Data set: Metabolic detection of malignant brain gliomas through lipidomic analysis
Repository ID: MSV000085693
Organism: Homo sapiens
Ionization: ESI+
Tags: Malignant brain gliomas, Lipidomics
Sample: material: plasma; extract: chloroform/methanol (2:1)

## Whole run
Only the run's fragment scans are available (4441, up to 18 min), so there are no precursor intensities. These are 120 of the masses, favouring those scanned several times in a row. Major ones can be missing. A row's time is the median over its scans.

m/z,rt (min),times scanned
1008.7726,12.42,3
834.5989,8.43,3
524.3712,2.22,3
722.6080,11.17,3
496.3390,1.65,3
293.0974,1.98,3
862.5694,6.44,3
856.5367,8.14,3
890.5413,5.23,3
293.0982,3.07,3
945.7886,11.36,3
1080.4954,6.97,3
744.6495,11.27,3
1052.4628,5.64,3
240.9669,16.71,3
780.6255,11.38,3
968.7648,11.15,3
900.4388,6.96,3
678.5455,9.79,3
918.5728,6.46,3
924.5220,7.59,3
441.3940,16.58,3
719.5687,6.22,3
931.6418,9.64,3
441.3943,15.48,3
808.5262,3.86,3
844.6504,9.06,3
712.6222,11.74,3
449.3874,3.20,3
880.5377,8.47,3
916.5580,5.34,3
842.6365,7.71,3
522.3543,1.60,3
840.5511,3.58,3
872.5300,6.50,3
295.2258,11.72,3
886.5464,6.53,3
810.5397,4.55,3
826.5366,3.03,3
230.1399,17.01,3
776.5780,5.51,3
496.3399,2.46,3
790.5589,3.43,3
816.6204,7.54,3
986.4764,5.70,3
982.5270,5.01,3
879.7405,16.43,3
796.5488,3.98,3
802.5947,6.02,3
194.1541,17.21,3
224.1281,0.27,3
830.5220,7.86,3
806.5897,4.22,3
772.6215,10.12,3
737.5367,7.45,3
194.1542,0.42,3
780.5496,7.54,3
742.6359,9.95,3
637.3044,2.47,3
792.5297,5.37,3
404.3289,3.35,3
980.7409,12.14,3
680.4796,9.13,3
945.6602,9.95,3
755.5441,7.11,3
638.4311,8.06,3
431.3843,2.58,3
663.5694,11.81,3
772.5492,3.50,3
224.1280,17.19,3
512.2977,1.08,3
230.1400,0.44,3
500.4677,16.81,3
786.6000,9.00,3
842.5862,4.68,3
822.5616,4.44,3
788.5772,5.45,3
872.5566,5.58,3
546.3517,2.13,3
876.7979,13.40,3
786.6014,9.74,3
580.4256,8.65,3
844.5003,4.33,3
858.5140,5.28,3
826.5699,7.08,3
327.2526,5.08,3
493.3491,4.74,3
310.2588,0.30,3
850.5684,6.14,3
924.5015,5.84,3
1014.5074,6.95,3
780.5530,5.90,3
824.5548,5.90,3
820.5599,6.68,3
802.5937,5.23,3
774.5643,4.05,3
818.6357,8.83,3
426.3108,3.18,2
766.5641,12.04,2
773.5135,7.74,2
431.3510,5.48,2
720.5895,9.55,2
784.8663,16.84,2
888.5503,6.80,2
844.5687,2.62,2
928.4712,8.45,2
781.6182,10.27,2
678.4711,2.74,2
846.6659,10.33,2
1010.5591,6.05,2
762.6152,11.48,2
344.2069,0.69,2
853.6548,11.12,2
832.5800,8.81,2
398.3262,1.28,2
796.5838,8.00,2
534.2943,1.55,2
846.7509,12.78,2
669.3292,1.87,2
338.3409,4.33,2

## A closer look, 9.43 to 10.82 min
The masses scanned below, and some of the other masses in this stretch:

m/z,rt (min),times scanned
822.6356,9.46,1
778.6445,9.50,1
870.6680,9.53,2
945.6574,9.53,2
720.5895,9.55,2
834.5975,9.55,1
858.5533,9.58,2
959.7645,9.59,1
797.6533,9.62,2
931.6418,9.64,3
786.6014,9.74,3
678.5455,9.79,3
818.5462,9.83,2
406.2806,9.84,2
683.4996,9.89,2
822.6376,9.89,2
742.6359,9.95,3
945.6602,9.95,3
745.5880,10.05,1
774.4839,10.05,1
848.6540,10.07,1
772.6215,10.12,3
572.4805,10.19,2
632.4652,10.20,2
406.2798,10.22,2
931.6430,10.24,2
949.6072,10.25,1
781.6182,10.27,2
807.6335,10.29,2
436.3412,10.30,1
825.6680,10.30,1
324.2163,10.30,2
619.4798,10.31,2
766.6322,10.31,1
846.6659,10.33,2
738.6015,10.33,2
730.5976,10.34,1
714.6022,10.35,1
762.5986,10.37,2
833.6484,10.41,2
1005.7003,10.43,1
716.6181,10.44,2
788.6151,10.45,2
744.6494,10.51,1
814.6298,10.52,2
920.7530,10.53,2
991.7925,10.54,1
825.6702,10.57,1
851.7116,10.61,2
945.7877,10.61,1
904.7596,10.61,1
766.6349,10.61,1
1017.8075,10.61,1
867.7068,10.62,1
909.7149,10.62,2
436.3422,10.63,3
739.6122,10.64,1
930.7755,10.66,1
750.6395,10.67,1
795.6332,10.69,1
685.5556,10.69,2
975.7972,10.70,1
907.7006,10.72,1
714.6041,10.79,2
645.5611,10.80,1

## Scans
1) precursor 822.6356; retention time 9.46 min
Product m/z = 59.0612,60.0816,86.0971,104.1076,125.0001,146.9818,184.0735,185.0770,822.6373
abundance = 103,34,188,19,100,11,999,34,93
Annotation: ether phosphatidylcholine; PC O-40:5; C48H88NO7P; [M+H]+.
Assigned peaks: 86.0971 = C5H12N+ | 125.0001 = C2H6O4P+ | 822.6373 = precursor

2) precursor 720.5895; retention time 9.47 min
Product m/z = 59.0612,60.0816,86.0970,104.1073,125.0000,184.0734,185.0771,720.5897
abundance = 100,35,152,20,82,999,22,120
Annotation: Level 3: PC O-32:0 | C40H82NO7P | [M+H]+.
Assigned peaks: 86.0970 = C5H12N+ | 125.0000 = C2H6O4P+ | 720.5897 = precursor

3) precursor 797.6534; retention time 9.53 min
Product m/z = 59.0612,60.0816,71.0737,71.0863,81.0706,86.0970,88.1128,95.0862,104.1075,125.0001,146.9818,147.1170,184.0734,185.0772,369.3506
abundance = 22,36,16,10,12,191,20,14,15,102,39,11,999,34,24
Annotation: [M+H]+ of SM 41:3;O2, C46H89N2O6P. (p = 0.98).
Assigned peaks: 86.0970 = C5H12N+ | 125.0001 = C2H6O4P+

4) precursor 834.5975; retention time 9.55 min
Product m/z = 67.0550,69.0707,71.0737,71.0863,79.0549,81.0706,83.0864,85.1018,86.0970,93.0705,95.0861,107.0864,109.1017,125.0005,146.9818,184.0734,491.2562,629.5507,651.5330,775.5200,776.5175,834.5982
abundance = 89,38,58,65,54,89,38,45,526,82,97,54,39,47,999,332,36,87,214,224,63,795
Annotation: Composition C46H86NNaO8P+; not identified further. (p = 0.90). Likely class: Glycerophospholipids.
Assigned peaks: 67.0550 = C5H7+ | 71.0863 = C5H11+ | 79.0549 = C6H7+ | 81.0706 = C6H9+ | 85.1018 = C6H13+ | 86.0970 = C5H12N+ | 93.0705 = C7H9+ | 95.0861 = C7H11+ | 107.0864 = C8H11+ | 146.9818 = C2H5NaO4P+ | 776.5175 = C42H76NNaO8P+ (loss of C4H10) | 834.5982 = precursor

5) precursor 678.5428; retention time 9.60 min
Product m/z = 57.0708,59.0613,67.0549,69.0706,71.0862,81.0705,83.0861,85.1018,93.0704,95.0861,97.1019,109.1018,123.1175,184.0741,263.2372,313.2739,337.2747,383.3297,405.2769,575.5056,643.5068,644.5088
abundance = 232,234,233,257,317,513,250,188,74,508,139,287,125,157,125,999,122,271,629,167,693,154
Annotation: Mass differences fit H2O + NH3 to 643.5068. By mass alone: 123.1175 C9H15+, 109.1018 C8H13+, 97.1019 C7H13+, 95.0861 C7H11+, 93.0704 C7H9+, 85.1018 C6H13+, 83.0861 C6H11+, 81.0705 C6H9+, 71.0862 C5H11+, 69.0706 C5H9+, 67.0549 C5H7+, 59.0613 C2H7N2+, 57.0708 C4H9+. Formula: undetermined. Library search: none.

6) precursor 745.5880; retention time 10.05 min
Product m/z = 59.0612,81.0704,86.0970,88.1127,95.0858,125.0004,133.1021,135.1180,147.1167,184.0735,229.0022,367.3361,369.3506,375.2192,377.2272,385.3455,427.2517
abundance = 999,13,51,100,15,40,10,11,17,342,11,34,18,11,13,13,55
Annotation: By mass alone: 88.1127 C5H14N+, 86.0970 C5H12N+, 59.0612 C2H7N2+. Formula candidates: C41H82N2O7P+ 0.14. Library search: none.

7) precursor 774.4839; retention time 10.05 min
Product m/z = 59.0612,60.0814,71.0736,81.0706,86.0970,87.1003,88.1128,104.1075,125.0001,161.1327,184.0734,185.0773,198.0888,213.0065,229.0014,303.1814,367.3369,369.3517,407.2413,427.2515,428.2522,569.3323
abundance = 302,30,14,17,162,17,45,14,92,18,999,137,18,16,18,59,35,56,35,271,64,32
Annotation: By mass alone: 86.0970 C5H12N+, 59.0612 C2H7N2+. Formula: undetermined. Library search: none.

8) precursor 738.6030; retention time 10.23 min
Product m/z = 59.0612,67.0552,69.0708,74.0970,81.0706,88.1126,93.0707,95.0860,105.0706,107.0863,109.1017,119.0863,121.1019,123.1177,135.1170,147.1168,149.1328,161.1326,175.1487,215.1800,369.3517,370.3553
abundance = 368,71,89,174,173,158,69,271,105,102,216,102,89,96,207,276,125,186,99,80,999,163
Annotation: Tentatively CCCCCC(O)C=CC1C(O)CC(=O)C1CC=CCCCC(=O)OC1CCC2(C)C(=CCC3C2CCC2(C)C(C(C)CCCC(C)C)CCC32)C1 or a related isomer (C47H76O5, [M+NH4]+). (p = 0.51). Likely class: Steroids and steroid derivatives.
Assigned peaks: 67.0552 = C5H7+ | 69.0708 = C5H9+ | 81.0706 = C6H9+ | 93.0707 = C7H9+ | 95.0860 = C7H11+ | 105.0706 = C8H9+ | 107.0863 = C8H11+ | 109.1017 = C8H13+ | 119.0863 = C9H11+ | 121.1019 = C9H13+ | 123.1177 = C9H15+ | 135.1170 = C10H15+ | 147.1168 = C11H15+ | 149.1328 = C11H17+ | 161.1326 = C12H17+ | 175.1487 = C13H19+ | 215.1800 = C16H23+ | 369.3517 = C27H45+
Candidates for C47H76O5 [M+NH4]+, with the chance of each: CCCCCC(O)C=CC1C(O)CC(=O)C1CC=CCCCC(=O)OC1CCC2(C)C(=CCC3C2CCC2(C)C(C(C)CCCC(C)C)CCC32)C1 (41%) | not listed (59%)

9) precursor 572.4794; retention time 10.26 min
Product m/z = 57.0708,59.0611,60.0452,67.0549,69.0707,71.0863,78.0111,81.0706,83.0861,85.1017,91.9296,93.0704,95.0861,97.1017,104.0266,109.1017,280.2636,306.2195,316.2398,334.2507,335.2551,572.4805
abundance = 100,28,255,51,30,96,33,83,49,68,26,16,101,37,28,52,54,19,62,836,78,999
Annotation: By mass alone: 109.1017 C8H13+, 95.0861 C7H11+, 85.1017 C6H13+, 83.0861 C6H11+, 81.0706 C6H9+, 71.0863 C5H11+, 67.0549 C5H7+, 60.0452 C2H6NO+, 57.0708 C4H9+. Formula candidates: C33H67NO4P+ 0.23. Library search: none.

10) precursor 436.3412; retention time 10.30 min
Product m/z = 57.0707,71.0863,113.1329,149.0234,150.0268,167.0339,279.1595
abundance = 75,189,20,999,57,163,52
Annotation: Likely formula C26H42O4 ([M+NH4]+, ion C26H46NO4+). (p = 0.93). Likely class: Benzene and substituted derivatives.
Assigned peaks: 57.0707 = C4H9+ | 71.0863 = C5H11+ | 149.0234 = C8H5O3+ | 167.0339 = C8H7O4+ | 279.1595 = C16H23O4+
Candidates for C26H42O4 [M+NH4]+, with the chance of each: Dinonyl phthalate, CCCCCCCCCOC(=O)c1ccccc1C(=O)OCCCCCCCCC (11%) | Octyl decyl phthalate, CCCCCCCCCCOC(=O)c1ccccc1C(=O)OCCCCCCCC (5%) | 1-O-heptyl 2-O-undecyl benzene-1,2-dicarboxylate, CCCCCCCCCCCOC(=O)c1ccccc1C(=O)OCCCCCCC (4%) | bis(2-ethylheptyl) benzene-1,2-dicarboxylate, CCCCCC(CC)COC(=O)c1ccccc1C(=O)OCC(CC)CCCCC (3%) | not listed (77%)

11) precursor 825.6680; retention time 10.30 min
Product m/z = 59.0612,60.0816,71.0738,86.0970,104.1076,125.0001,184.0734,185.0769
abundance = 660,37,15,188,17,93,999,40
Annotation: By mass alone: 86.0970 C5H12N+, 59.0612 C2H7N2+. Formula: undetermined. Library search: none.

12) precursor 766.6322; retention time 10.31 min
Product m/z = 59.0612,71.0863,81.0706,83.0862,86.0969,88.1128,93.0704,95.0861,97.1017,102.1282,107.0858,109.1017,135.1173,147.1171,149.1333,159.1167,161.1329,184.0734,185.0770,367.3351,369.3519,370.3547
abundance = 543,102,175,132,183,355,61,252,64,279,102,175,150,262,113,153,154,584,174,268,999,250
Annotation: By mass alone: 161.1329 C12H17+, 159.1167 C12H15+, 149.1333 C11H17+, 147.1171 C11H15+, 135.1173 C10H15+, 109.1017 C8H13+, 107.0858 C8H11+, 102.1282 C6H16N+, 97.1017 C7H13+, 95.0861 C7H11+, 93.0704 C7H9+, 88.1128 C5H14N+, 86.0969 C5H12N+, 83.0862 C6H11+, 81.0706 C6H9+, 71.0863 C5H11+, 59.0612 C2H7N2+. Formula: undetermined. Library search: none.

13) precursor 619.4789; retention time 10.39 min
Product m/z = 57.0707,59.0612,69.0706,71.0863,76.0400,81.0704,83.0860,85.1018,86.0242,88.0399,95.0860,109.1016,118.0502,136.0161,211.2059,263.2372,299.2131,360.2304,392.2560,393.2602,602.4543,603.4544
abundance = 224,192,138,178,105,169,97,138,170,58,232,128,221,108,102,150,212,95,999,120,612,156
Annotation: Mass differences fit NH3 to 602.4543. Formula candidates: C35H63N4O5+ 0.68. If C35H63N4O5+: fragment formulas: 602.4543 C35H60N3O5+, 392.2560 C21H34N3O4+, 360.2304 C20H30N3O3+, 299.2131 C19H27N2O+, 263.2372 C18H31O+, 211.2059 C14H27O+, 118.0502 C4H8NO3+, 109.1016 C8H13+, 95.0860 C7H11+, 88.0399 C3H6NO2+, 86.0242 C3H4NO2+, 85.1018 C6H13+, 83.0860 C6H11+, 81.0704 C6H9+, 76.0400 C2H6NO2+, 71.0863 C5H11+, 69.0706 C5H9+, 59.0612 C2H7N2+, 57.0707 C4H9+. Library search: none.

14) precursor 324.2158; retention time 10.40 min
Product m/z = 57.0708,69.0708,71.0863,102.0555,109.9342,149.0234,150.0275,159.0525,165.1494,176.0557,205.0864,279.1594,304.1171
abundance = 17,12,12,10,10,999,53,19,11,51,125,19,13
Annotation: Tentatively 2-O-(3-methylbutyl) 1-O-pentyl benzene-1,2-dicarboxylate, CCCCCOC(=O)c1ccccc1C(=O)OCCC(C)C or a related isomer (C18H26O4, [M+NH4]+). (p = 0.51). Likely class: Benzene and substituted derivatives.
Assigned peaks: 149.0234 = C8H5O3+

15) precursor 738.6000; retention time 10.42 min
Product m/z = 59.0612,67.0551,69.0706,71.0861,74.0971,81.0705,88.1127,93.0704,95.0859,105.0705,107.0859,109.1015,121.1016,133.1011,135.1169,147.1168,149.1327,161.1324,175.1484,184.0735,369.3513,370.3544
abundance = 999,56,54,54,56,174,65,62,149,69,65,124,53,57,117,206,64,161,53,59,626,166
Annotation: Composition C47H80NO5+; not identified further. (p = 0.93). Likely class: Steroids and steroid derivatives.
Assigned peaks: 67.0551 = C5H7+ | 69.0706 = C5H9+ | 71.0861 = C5H11+ | 81.0705 = C6H9+ | 93.0704 = C7H9+ | 95.0859 = C7H11+ | 105.0705 = C8H9+ | 107.0859 = C8H11+ | 109.1015 = C8H13+ | 121.1016 = C9H13+ | 133.1011 = C10H13+ | 135.1169 = C10H15+ | 147.1168 = C11H15+ | 149.1327 = C11H17+ | 161.1324 = C12H17+ | 175.1484 = C13H19+ | 369.3513 = C27H45+

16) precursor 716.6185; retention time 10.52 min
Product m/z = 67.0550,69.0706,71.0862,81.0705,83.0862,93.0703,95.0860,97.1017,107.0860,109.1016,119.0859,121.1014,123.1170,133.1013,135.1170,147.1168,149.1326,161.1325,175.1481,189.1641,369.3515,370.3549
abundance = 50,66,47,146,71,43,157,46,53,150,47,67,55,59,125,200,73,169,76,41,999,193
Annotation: Formula candidates: C45H82NO5+ 0.77. The first would be C45H78O5 as [M+NH4]+. If C45H82NO5+: fragment formulas: 369.3515 C27H45+, 189.1641 C14H21+, 175.1481 C13H19+, 161.1325 C12H17+, 149.1326 C11H17+, 147.1168 C11H15+, 135.1170 C10H15+, 133.1013 C10H13+, 123.1170 C9H15+, 121.1014 C9H13+, 119.0859 C9H11+, 109.1016 C8H13+, 107.0860 C8H11+, 97.1017 C7H13+, 95.0860 C7H11+, 93.0703 C7H9+, 83.0862 C6H11+, 81.0705 C6H9+, 71.0862 C5H11+, 69.0706 C5H9+, 67.0550 C5H7+. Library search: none.

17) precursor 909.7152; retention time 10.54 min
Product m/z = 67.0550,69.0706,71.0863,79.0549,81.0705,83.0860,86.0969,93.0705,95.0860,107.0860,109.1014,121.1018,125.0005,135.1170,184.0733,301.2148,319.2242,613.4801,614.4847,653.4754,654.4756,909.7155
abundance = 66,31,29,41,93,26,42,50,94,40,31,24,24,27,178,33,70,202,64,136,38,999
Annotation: By mass alone: 135.1170 C10H15+, 121.1018 C9H13+, 109.1014 C8H13+, 107.0860 C8H11+, 95.0860 C7H11+, 93.0705 C7H9+, 86.0969 C5H12N+, 83.0860 C6H11+, 81.0705 C6H9+, 79.0549 C6H7+, 71.0863 C5H11+, 69.0706 C5H9+, 67.0550 C5H7+. Formula: undetermined. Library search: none.

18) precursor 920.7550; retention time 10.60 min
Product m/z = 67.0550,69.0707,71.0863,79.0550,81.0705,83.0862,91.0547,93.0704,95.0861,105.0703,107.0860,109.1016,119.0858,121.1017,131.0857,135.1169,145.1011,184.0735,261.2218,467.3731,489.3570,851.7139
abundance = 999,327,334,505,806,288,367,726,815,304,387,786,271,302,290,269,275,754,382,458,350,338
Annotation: By mass alone: 145.1011 C11H13+, 135.1169 C10H15+, 131.0857 C10H11+, 121.1017 C9H13+, 119.0858 C9H11+, 109.1016 C8H13+, 107.0860 C8H11+, 105.0703 C8H9+, 95.0861 C7H11+, 93.0704 C7H9+, 91.0547 C7H7+, 83.0862 C6H11+, 81.0705 C6H9+, 79.0550 C6H7+, 71.0863 C5H11+, 69.0707 C5H9+, 67.0550 C5H7+. Possible markers: 91.0547 (benzyl or tropylium). Formula: undetermined. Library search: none.

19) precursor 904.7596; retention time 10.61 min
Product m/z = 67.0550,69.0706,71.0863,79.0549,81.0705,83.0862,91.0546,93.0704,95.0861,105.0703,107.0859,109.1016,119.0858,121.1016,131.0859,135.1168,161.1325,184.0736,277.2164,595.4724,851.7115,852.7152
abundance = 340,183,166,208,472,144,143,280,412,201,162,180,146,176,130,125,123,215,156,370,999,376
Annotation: Best ion formula, uncertain: C55H102NO8+. This ion alone may not settle the call. (p = 0.80).
Assigned peaks: 67.0550 = C5H7+ | 69.0706 = C5H9+ | 71.0863 = C5H11+ | 79.0549 = C6H7+ | 81.0705 = C6H9+ | 83.0862 = C6H11+ | 91.0546 = C7H7+ | 93.0704 = C7H9+ | 95.0861 = C7H11+ | 105.0703 = C8H9+ | 107.0859 = C8H11+ | 109.1016 = C8H13+ | 119.0858 = C9H11+ | 121.1016 = C9H13+ | 131.0859 = C10H11+ | 135.1168 = C10H15+ | 161.1325 = C12H17+ | 277.2164 = C18H29O2+ | 851.7115 = C55H95O6+ (loss of 2 H2O + NH3)

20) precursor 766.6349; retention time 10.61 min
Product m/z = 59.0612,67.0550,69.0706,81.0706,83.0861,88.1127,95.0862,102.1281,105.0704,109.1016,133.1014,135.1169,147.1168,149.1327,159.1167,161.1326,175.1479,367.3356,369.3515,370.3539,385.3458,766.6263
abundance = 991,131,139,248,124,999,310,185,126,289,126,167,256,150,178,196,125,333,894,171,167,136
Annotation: By mass alone: 161.1326 C12H17+, 159.1167 C12H15+, 149.1327 C11H17+, 147.1168 C11H15+, 135.1169 C10H15+, 133.1014 C10H13+, 109.1016 C8H13+, 105.0704 C8H9+, 102.1281 C6H16N+, 95.0862 C7H11+, 88.1127 C5H14N+, 83.0861 C6H11+, 81.0706 C6H9+, 69.0706 C5H9+, 67.0550 C5H7+, 59.0612 C2H7N2+. Formula: undetermined. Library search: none.

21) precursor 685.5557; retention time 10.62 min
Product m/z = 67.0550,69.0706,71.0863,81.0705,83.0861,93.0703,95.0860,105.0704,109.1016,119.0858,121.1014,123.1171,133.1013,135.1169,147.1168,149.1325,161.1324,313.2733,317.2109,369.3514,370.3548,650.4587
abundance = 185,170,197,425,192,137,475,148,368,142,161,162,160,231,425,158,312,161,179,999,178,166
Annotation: By mass alone: 161.1324 C12H17+, 149.1325 C11H17+, 147.1168 C11H15+, 135.1169 C10H15+, 133.1013 C10H13+, 123.1171 C9H15+, 121.1014 C9H13+, 119.0858 C9H11+, 109.1016 C8H13+, 105.0704 C8H9+, 95.0860 C7H11+, 93.0703 C7H9+, 83.0861 C6H11+, 81.0705 C6H9+, 71.0863 C5H11+, 69.0706 C5H9+, 67.0550 C5H7+. Formula candidates: C47H73O3+ 0.32; C38H78NaO8+ 0.09. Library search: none.

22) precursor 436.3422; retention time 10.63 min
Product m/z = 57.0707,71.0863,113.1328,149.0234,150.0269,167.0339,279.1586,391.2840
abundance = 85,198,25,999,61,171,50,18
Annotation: Likely formula C26H42O4 ([M+NH4]+, ion C26H46NO4+). (p = 0.93). Likely class: Benzene and substituted derivatives.
Assigned peaks: 57.0707 = C4H9+ | 71.0863 = C5H11+ | 149.0234 = C8H5O3+ | 167.0339 = C8H7O4+ | 279.1586 = C16H23O4+
Candidates for C26H42O4 [M+NH4]+, with the chance of each: Dinonyl phthalate, CCCCCCCCCOC(=O)c1ccccc1C(=O)OCCCCCCCCC (11%) | Octyl decyl phthalate, CCCCCCCCCCOC(=O)c1ccccc1C(=O)OCCCCCCCC (5%) | 1-O-heptyl 2-O-undecyl benzene-1,2-dicarboxylate, CCCCCCCCCCCOC(=O)c1ccccc1C(=O)OCCCCCCC (4%) | bis(2-ethylheptyl) benzene-1,2-dicarboxylate, CCCCCC(CC)COC(=O)c1ccccc1C(=O)OCC(CC)CCCCC (3%) | not listed (77%)

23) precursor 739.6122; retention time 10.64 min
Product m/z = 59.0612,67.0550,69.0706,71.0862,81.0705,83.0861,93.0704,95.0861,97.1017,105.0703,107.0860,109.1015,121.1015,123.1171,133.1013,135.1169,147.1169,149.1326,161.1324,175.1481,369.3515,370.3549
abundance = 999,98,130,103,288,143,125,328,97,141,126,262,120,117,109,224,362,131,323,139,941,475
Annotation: By mass alone: 161.1324 C12H17+, 149.1326 C11H17+, 147.1169 C11H15+, 135.1169 C10H15+, 133.1013 C10H13+, 123.1171 C9H15+, 121.1015 C9H13+, 109.1015 C8H13+, 107.0860 C8H11+, 105.0703 C8H9+, 97.1017 C7H13+, 95.0861 C7H11+, 93.0704 C7H9+, 83.0861 C6H11+, 81.0705 C6H9+, 71.0862 C5H11+, 69.0706 C5H9+, 67.0550 C5H7+, 59.0612 C2H7N2+. Formula: undetermined. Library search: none.

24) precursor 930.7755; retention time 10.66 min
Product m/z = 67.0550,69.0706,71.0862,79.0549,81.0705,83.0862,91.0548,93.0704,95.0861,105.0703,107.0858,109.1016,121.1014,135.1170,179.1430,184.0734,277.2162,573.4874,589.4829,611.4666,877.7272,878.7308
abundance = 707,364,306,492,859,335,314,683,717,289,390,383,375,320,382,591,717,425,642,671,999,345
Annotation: By mass alone: 135.1170 C10H15+, 121.1014 C9H13+, 109.1016 C8H13+, 107.0858 C8H11+, 105.0703 C8H9+, 95.0861 C7H11+, 93.0704 C7H9+, 91.0548 C7H7+, 83.0862 C6H11+, 81.0705 C6H9+, 79.0549 C6H7+, 71.0862 C5H11+, 69.0706 C5H9+, 67.0550 C5H7+. Possible markers: 91.0548 (benzyl or tropylium). Formula: undetermined. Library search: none.

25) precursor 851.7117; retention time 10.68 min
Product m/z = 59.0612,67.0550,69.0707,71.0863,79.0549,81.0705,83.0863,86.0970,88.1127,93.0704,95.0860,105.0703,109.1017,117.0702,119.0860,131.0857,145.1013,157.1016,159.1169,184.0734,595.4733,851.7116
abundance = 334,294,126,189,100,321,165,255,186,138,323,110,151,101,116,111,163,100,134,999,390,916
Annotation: By mass alone: 159.1169 C12H15+, 157.1016 C12H13+, 145.1013 C11H13+, 131.0857 C10H11+, 119.0860 C9H11+, 117.0702 C9H9+, 109.1017 C8H13+, 105.0703 C8H9+, 95.0860 C7H11+, 93.0704 C7H9+, 88.1127 C5H14N+, 86.0970 C5H12N+, 83.0863 C6H11+, 81.0705 C6H9+, 79.0549 C6H7+, 71.0863 C5H11+, 69.0707 C5H9+, 67.0550 C5H7+, 59.0612 C2H7N2+. Formula: undetermined. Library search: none.

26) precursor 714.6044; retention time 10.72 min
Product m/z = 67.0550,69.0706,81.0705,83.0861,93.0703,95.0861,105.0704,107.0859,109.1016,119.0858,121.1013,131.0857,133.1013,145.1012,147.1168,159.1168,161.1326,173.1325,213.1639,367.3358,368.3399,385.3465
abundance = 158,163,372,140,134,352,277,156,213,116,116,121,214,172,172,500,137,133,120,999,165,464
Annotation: Likely formula C45H76O5 ([M+NH4]+, ion C45H80NO5+). (p = 0.81). Likely class: Steroids and steroid derivatives.
Assigned peaks: 67.0550 = C5H7+ | 69.0706 = C5H9+ | 81.0705 = C6H9+ | 83.0861 = C6H11+ | 93.0703 = C7H9+ | 95.0861 = C7H11+ | 105.0704 = C8H9+ | 107.0859 = C8H11+ | 109.1016 = C8H13+ | 119.0858 = C9H11+ | 121.1013 = C9H13+ | 131.0857 = C10H11+ | 133.1013 = C10H13+ | 145.1012 = C11H13+ | 147.1168 = C11H15+ | 159.1168 = C12H15+ | 161.1326 = C12H17+ | 173.1325 = C13H17+ | 213.1639 = C16H21+ | 367.3358 = C27H43+ | 385.3465 = C27H45O+

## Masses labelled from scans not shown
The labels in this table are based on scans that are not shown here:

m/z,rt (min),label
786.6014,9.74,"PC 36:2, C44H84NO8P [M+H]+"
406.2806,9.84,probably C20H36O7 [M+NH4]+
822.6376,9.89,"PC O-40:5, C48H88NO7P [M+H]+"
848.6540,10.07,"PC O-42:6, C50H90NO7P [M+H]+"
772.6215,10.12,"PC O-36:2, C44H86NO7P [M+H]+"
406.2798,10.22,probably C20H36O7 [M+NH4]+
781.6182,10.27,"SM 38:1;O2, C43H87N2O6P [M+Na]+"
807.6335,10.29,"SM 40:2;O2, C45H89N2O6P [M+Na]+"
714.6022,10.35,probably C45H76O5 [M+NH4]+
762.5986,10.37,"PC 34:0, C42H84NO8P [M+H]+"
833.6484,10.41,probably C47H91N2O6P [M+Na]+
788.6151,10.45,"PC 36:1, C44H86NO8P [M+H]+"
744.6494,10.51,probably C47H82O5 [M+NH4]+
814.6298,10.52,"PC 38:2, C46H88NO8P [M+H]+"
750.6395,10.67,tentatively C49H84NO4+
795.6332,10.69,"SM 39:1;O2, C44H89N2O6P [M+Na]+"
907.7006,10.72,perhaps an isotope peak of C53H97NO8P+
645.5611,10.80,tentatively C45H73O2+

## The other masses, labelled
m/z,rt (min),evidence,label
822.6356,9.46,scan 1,"PC O-40:5, C48H88NO7P [M+H]+"
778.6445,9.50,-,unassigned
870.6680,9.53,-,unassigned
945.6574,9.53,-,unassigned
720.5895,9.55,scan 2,"PC O-32:0, C40H82NO7P [M+H]+"
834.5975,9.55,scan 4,C46H86NNaO8P+
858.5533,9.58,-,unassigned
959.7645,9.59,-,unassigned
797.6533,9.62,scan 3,"SM 41:3;O2, C46H89N2O6P [M+H]+"
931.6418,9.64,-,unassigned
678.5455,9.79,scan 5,unassigned
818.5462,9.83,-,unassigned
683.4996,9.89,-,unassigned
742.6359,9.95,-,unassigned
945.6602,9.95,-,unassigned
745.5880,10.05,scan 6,unassigned
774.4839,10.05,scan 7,unassigned
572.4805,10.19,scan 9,unassigned
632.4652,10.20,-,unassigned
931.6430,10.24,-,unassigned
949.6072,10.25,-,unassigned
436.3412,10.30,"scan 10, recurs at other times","probably C26H42O4 [M+NH4]+ (perhaps background, or a peak's tail)"
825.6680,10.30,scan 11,unassigned
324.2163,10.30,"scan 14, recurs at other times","tentatively 2-O-(3-methylbutyl) 1-O-pentyl benzene-1,2-dicarboxylate or an isomer, C18H26O4 [M+NH4]+, usually a lab contaminant (perhaps background, or a peak's tail)"
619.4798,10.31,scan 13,unassigned
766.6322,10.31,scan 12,unassigned
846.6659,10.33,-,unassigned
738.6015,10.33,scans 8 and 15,"tentatively CCCCCC(O)C=CC1C(O)CC(=O)C1CC=CCCCC(=O)OC1CCC2(C)C(=CCC3C2CCC2(C)C(C(C)CCCC(C)C)CCC32)C1 or an isomer, C47H76O5 [M+NH4]+"
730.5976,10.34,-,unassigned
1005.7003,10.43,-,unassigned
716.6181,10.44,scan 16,unassigned
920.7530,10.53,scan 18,unassigned
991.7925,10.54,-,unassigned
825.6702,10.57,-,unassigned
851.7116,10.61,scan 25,unassigned
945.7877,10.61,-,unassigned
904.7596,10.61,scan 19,tentatively C55H102NO8+
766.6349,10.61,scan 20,unassigned
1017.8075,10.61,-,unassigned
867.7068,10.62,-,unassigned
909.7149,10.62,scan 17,unassigned
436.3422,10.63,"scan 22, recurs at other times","probably C26H42O4 [M+NH4]+ (perhaps background, or a peak's tail)"
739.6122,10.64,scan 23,unassigned
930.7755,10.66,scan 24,unassigned
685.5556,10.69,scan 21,unassigned
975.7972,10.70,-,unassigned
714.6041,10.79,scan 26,probably C45H76O5 [M+NH4]+